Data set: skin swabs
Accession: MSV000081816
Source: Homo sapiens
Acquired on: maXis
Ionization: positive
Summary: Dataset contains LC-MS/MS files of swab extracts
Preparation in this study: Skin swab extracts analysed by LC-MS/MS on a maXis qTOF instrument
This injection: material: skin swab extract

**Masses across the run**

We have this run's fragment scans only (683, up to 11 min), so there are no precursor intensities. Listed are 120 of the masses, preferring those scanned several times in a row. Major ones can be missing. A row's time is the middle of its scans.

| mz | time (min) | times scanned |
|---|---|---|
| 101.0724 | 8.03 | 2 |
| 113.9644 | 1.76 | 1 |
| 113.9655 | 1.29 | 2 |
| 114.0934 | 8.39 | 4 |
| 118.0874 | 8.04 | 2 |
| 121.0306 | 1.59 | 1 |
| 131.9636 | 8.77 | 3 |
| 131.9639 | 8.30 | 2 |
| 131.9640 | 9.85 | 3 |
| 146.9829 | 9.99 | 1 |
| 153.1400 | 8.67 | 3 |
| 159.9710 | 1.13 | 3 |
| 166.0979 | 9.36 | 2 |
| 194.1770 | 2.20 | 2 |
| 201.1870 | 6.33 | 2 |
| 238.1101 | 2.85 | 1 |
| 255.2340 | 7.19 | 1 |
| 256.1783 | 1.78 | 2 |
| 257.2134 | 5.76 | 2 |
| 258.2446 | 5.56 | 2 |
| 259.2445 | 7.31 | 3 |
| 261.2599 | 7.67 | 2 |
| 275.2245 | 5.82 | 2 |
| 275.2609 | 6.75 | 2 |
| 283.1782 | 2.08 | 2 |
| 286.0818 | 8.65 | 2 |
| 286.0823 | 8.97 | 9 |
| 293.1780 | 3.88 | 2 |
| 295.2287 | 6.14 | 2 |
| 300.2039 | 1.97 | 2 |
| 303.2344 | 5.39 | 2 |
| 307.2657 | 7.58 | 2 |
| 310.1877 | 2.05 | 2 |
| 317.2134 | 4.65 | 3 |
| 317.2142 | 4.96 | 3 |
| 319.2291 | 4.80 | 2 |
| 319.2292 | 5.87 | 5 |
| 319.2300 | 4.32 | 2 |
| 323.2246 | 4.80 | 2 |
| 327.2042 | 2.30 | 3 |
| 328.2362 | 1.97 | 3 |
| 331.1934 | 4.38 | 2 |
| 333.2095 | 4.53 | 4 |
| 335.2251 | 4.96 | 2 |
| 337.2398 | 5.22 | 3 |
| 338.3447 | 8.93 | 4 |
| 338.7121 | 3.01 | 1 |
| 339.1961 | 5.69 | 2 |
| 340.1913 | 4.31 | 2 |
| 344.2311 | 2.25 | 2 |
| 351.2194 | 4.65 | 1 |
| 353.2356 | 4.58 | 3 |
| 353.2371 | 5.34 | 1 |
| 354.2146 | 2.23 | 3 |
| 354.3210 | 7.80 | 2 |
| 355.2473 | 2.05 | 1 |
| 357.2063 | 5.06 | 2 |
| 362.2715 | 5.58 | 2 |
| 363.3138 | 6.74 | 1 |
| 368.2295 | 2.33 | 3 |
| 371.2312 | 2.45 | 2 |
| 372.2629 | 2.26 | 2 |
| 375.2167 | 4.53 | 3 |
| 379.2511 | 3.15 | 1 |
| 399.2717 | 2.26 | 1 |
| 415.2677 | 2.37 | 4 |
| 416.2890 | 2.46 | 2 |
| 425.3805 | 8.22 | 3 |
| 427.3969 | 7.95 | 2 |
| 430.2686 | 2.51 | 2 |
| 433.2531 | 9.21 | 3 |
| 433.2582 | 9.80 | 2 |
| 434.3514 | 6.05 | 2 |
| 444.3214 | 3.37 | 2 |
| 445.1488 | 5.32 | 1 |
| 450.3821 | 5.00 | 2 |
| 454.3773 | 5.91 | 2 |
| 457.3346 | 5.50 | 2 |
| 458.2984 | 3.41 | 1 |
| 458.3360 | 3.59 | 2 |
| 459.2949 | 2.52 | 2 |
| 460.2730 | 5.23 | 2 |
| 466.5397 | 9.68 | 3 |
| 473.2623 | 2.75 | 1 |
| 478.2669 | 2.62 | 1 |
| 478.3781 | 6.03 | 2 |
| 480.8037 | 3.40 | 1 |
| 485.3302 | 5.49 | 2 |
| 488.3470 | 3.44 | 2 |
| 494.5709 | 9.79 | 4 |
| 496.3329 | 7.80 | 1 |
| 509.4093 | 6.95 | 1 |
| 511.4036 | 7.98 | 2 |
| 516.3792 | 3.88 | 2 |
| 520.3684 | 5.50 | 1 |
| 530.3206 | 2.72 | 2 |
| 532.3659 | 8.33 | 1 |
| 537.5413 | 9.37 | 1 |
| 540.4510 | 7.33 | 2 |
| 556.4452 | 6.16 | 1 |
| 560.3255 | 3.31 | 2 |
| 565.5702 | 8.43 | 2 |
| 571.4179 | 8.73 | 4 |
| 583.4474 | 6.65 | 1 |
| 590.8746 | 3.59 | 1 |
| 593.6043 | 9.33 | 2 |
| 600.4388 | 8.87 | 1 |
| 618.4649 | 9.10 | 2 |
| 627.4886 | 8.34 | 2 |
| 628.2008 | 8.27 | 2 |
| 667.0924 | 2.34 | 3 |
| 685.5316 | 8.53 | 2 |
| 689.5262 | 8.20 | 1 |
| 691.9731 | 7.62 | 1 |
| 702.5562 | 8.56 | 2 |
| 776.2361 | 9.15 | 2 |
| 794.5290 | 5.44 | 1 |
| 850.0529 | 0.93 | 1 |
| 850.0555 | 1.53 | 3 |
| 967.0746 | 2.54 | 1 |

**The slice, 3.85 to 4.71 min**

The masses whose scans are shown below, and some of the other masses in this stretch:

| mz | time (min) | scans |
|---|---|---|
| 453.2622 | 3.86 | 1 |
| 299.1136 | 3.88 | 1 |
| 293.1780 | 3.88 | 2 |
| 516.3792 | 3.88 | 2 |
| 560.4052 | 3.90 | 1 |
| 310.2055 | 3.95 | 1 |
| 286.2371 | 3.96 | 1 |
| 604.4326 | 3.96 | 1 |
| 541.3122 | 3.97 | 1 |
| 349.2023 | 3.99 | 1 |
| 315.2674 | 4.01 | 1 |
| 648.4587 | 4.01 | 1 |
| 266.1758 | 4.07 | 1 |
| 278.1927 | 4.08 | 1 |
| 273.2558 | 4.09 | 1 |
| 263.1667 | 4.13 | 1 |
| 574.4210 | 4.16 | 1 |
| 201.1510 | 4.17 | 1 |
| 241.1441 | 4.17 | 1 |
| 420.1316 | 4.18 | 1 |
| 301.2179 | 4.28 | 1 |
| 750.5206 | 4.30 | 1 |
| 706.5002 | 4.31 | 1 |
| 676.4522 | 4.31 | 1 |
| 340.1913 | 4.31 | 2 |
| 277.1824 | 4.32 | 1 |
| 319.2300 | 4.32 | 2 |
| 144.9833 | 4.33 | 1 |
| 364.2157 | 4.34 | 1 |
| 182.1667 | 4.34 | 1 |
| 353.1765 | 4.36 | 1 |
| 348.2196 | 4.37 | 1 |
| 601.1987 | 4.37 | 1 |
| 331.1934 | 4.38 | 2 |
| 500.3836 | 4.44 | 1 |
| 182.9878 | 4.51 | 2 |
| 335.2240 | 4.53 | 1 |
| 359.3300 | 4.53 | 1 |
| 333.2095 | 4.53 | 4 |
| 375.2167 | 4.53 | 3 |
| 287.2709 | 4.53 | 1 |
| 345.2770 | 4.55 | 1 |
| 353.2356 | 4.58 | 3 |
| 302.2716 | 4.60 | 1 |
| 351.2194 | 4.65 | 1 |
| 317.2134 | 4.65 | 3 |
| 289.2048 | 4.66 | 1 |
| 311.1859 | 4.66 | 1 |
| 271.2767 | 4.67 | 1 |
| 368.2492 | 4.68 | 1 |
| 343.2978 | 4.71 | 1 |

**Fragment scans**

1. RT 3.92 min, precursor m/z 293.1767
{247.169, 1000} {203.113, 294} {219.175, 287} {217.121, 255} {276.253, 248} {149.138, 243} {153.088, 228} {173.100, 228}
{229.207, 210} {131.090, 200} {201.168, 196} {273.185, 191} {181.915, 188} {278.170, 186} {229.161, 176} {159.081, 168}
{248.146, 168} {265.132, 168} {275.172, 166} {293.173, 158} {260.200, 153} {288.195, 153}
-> Mass differences fit CH2O2 to 247.169, CH2O2 + H2O to 229.161, C2H2O3 to 219.175. Tentative composition C17H25O4+. Much of the strong signal is not assigned to this ion.

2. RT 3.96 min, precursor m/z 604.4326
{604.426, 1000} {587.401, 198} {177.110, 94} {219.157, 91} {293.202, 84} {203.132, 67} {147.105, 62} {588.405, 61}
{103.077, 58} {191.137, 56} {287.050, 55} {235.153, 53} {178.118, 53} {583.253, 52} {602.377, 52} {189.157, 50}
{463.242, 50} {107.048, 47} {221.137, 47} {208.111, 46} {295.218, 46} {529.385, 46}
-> Mass differences fit NH3 to 587.401. Fragments with one fitting formula: 103.077 C5H11O2+.

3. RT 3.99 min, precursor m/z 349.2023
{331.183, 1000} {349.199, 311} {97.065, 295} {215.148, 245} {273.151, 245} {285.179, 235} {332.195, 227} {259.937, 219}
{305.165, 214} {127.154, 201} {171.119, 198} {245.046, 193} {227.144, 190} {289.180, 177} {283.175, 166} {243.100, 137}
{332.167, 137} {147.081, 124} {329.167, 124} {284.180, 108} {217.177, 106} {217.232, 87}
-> Mass differences fit C2H4O2 to 289.180. Ion formula C20H29O5+; adduct and structure open. A better scan would help confirm this. Much of the strong signal is not assigned to this ion.

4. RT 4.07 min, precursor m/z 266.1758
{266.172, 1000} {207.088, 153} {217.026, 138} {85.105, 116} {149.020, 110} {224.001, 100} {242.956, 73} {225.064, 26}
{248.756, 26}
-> Tentative composition C15H24NO3+. A better scan would help confirm this.

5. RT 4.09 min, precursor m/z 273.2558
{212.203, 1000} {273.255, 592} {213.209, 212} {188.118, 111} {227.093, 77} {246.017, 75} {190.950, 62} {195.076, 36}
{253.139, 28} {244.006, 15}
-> Tentative composition C15H33N2O2+. A better scan would help confirm this.

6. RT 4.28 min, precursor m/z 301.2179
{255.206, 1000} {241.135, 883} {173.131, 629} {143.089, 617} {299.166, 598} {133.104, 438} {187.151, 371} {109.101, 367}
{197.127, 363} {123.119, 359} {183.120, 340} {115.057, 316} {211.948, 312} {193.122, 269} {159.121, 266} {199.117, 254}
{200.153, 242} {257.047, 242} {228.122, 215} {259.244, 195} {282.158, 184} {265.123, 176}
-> Tentative composition C20H29O2+. A better scan would help confirm this. Much of the strong signal is not assigned to this ion.

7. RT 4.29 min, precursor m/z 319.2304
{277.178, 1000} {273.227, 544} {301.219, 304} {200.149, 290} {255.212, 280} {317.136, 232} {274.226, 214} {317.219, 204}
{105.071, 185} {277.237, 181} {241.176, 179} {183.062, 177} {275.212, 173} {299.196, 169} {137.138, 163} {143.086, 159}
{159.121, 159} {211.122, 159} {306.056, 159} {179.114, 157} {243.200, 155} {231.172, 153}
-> Mass differences fit H2O to 301.219, CH2O2 to 273.227, CH2O2 + H2O to 255.212.

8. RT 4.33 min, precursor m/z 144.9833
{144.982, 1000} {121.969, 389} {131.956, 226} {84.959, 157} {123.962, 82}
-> Tentative composition C5H2N2NaS+.

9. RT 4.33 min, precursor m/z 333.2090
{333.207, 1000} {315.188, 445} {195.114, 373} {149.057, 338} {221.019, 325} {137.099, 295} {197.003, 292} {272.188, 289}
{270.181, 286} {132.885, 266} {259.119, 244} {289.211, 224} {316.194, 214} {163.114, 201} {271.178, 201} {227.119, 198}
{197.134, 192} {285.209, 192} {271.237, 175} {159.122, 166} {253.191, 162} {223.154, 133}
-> Tentative composition C20H29O4+. A better scan would help confirm this. Much of the strong signal is not assigned to this ion.

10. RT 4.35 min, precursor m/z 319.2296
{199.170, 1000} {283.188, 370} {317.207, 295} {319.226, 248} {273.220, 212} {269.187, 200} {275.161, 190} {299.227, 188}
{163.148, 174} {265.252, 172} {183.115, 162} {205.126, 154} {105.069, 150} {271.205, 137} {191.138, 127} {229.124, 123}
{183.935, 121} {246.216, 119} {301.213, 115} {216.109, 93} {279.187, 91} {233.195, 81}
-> Tentative composition C20H31O3+. A better scan would help confirm this.

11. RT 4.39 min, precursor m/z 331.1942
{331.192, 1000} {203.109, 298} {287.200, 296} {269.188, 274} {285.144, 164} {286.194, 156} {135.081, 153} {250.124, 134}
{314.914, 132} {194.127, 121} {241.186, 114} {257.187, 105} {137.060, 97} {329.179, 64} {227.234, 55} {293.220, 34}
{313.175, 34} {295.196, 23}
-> Likely formula C20H26O4 ([M+H]+, ion C20H27O4+). A better scan would help confirm this.

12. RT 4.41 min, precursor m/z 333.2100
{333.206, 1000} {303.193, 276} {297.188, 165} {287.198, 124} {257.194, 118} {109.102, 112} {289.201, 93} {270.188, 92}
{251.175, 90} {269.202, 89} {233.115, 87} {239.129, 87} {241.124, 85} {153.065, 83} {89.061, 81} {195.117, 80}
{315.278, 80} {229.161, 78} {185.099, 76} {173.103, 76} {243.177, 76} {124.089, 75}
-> Mass differences fit 2 H2O to 297.188. Tentative composition C20H29O4+. A better scan would help confirm this.

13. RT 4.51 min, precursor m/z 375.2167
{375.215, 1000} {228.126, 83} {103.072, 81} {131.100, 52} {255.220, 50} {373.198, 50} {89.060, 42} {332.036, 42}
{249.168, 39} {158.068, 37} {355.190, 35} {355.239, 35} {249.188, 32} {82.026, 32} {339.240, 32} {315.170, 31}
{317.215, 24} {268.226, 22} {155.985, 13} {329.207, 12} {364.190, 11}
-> Ion formula C20H32NaO5+; adduct and structure open. Another ion of the same compound would help confirm this.

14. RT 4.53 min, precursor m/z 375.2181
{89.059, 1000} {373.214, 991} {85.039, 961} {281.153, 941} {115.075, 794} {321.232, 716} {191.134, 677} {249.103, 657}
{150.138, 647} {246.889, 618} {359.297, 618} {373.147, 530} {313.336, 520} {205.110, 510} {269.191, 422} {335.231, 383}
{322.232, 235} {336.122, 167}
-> Ion formula C20H32NaO5+; adduct and structure open. Another ion of the same compound would help confirm this.

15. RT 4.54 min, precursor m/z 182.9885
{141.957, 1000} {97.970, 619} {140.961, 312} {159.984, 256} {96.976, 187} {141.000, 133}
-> Reads as inorganic or metal-containing ion. A better scan would help confirm this.

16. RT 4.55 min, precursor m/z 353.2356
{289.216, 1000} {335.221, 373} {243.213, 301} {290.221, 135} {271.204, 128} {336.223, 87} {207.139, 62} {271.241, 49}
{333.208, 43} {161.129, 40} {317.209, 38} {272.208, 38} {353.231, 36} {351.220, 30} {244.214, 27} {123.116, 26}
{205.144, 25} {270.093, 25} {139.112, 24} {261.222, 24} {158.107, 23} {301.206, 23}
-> Likely formula C20H32O5 ([M+H]+, ion C20H33O5+). A better scan would help confirm this.

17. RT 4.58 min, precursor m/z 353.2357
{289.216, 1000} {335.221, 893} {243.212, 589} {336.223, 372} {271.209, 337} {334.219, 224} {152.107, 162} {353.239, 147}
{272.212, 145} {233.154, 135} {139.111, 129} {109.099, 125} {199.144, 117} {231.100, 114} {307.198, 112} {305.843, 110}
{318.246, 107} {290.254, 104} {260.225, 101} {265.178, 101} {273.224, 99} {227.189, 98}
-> Likely formula C20H32O5 ([M+H]+, ion C20H33O5+). A better scan would help confirm this.

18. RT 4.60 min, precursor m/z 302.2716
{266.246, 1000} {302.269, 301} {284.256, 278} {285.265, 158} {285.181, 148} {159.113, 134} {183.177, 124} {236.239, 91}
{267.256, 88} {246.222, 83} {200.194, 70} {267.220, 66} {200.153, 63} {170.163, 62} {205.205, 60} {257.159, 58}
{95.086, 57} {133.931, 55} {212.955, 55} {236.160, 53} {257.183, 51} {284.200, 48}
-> Tentative composition C17H36NO3+. A better scan would help confirm this.

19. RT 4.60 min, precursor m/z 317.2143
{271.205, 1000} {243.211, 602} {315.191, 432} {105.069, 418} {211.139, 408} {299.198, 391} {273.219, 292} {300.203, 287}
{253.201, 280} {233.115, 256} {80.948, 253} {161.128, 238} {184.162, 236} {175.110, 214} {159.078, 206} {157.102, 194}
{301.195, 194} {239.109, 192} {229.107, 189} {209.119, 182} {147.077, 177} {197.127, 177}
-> Ion formula C20H29O3+; adduct and structure open. A better scan would help confirm this.

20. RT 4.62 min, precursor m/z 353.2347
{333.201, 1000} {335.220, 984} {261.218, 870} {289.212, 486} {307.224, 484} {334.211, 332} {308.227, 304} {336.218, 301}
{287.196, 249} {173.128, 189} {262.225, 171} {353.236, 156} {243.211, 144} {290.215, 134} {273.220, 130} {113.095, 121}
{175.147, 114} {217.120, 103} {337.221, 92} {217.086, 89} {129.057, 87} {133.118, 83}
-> Tentative composition C20H33O5+. A better scan would help confirm this. Much of the strong signal is not assigned to this ion.

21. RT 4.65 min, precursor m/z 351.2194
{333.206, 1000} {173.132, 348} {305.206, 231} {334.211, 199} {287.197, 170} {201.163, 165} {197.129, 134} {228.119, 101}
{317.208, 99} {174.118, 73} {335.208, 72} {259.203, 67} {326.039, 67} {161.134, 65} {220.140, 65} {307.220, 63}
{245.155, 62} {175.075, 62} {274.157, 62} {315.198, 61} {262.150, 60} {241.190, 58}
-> Mass differences fit H2O to 333.206. Tentative composition C20H31O5+.

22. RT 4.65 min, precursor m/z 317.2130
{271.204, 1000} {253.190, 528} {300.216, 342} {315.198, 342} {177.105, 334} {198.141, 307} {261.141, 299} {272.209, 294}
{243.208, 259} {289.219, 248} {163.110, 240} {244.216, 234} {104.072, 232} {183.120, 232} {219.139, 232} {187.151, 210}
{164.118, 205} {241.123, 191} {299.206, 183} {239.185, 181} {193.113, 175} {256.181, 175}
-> Mass differences fit CO to 289.219. Tentative composition C20H29O3+.

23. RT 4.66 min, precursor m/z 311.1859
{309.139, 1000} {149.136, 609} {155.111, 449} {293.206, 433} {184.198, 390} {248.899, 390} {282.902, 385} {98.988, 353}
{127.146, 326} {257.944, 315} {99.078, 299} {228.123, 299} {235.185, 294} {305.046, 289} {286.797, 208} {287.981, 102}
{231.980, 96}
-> Mass differences fit C6H10O5 to 149.136. Fragments with one fitting formula: 127.146 C9H19+.

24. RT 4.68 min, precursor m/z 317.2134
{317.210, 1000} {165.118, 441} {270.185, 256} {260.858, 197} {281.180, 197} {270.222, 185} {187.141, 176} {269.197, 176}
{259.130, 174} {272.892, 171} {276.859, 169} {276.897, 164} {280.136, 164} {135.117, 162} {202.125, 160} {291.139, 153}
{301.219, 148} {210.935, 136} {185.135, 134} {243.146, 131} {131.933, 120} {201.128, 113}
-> Tentative composition C20H29O3+. A better scan would help confirm this. Much of the strong signal is not assigned to this ion.

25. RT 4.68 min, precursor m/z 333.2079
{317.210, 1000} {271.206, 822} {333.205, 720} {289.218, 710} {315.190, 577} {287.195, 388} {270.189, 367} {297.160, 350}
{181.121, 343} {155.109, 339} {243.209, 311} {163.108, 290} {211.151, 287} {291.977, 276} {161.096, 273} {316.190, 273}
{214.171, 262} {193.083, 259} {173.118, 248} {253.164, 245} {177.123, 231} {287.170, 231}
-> Mass differences fit CO2 to 289.218. Tentative composition C20H29O4+.

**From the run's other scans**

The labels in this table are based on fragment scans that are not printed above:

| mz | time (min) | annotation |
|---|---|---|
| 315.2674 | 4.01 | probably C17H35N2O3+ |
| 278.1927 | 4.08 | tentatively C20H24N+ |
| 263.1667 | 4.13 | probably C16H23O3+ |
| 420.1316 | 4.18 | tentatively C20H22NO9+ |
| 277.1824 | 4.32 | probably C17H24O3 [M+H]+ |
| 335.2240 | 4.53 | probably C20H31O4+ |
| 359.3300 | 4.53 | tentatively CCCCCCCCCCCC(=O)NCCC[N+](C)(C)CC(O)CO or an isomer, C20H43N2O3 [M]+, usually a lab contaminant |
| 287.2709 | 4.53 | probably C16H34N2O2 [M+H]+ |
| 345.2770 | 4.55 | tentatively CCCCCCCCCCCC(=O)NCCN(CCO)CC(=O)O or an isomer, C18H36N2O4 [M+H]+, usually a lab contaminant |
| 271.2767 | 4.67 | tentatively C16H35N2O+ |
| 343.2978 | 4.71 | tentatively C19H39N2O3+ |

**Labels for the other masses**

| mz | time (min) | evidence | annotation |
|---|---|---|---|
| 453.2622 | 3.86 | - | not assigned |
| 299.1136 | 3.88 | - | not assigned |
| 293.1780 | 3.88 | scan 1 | tentatively C17H25O4+ (the spectrum may be mixed) |
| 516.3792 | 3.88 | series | probably a PEG-type polymer or detergent, in a series with steps of C2H4O |
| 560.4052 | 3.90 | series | probably a PEG-type polymer or detergent, in a series with steps of C2H4O |
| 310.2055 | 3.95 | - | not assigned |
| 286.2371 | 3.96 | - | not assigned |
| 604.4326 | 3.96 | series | probably a PEG-type polymer or detergent, in a series with steps of C2H4O |
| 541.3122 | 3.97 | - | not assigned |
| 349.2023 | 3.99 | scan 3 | probably C20H29O5+ (the spectrum may be mixed) |
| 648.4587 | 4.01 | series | probably a PEG-type polymer or detergent, in a series with steps of C2H4O |
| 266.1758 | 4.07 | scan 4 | tentatively C15H24NO3+ |
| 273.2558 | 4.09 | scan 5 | tentatively C15H33N2O2+ |
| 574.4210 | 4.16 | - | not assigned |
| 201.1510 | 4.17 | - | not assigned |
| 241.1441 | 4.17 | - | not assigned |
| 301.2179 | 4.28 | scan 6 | tentatively C20H29O2+ (the spectrum may be mixed) |
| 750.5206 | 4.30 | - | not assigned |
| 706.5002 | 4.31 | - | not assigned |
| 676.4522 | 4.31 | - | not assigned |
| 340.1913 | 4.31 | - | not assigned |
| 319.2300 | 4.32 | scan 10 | tentatively C20H31O3+ |
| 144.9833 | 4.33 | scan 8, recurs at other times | tentatively C5H2N2NaS+ (perhaps background, or a peak's tail) |
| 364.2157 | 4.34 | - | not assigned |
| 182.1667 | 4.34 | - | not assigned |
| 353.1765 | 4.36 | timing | probably [M+Na]+ of the molecule that gives 331.1934 (C20H26O4) |
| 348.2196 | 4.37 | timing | probably [M+NH4]+ of the molecule that gives 331.1934 (C20H26O4) |
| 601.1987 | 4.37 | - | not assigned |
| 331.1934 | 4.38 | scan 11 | probably C20H26O4 [M+H]+ |
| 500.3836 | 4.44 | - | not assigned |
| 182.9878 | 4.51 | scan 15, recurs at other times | probably an inorganic or metal-containing ion (perhaps background, or a peak's tail) |
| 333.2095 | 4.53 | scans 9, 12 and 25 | tentatively C20H29O4+ (the spectrum may be mixed) |
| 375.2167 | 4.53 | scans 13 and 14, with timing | probably [M+Na]+ of the molecule that gives 353.2356 (C20H32O5) |
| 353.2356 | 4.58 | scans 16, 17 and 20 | probably C20H32O5 [M+H]+ |
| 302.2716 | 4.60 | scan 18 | tentatively C17H36NO3+ |
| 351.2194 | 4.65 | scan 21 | tentatively C20H31O5+ |
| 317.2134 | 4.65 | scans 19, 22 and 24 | probably C20H29O3+ |
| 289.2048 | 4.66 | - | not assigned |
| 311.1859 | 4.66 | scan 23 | not assigned |
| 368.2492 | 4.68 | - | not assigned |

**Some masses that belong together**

- At 4.38 min, 3 masses probably come from one molecule, C20H26O4: 331.1934 [M+H]+, 353.1765 [M+Na]+ and 348.2196 [M+NH4]+.
- At 4.58 min, 2 masses probably come from one molecule, C20H32O5: 353.2356 [M+H]+ and 375.2167 [M+Na]+.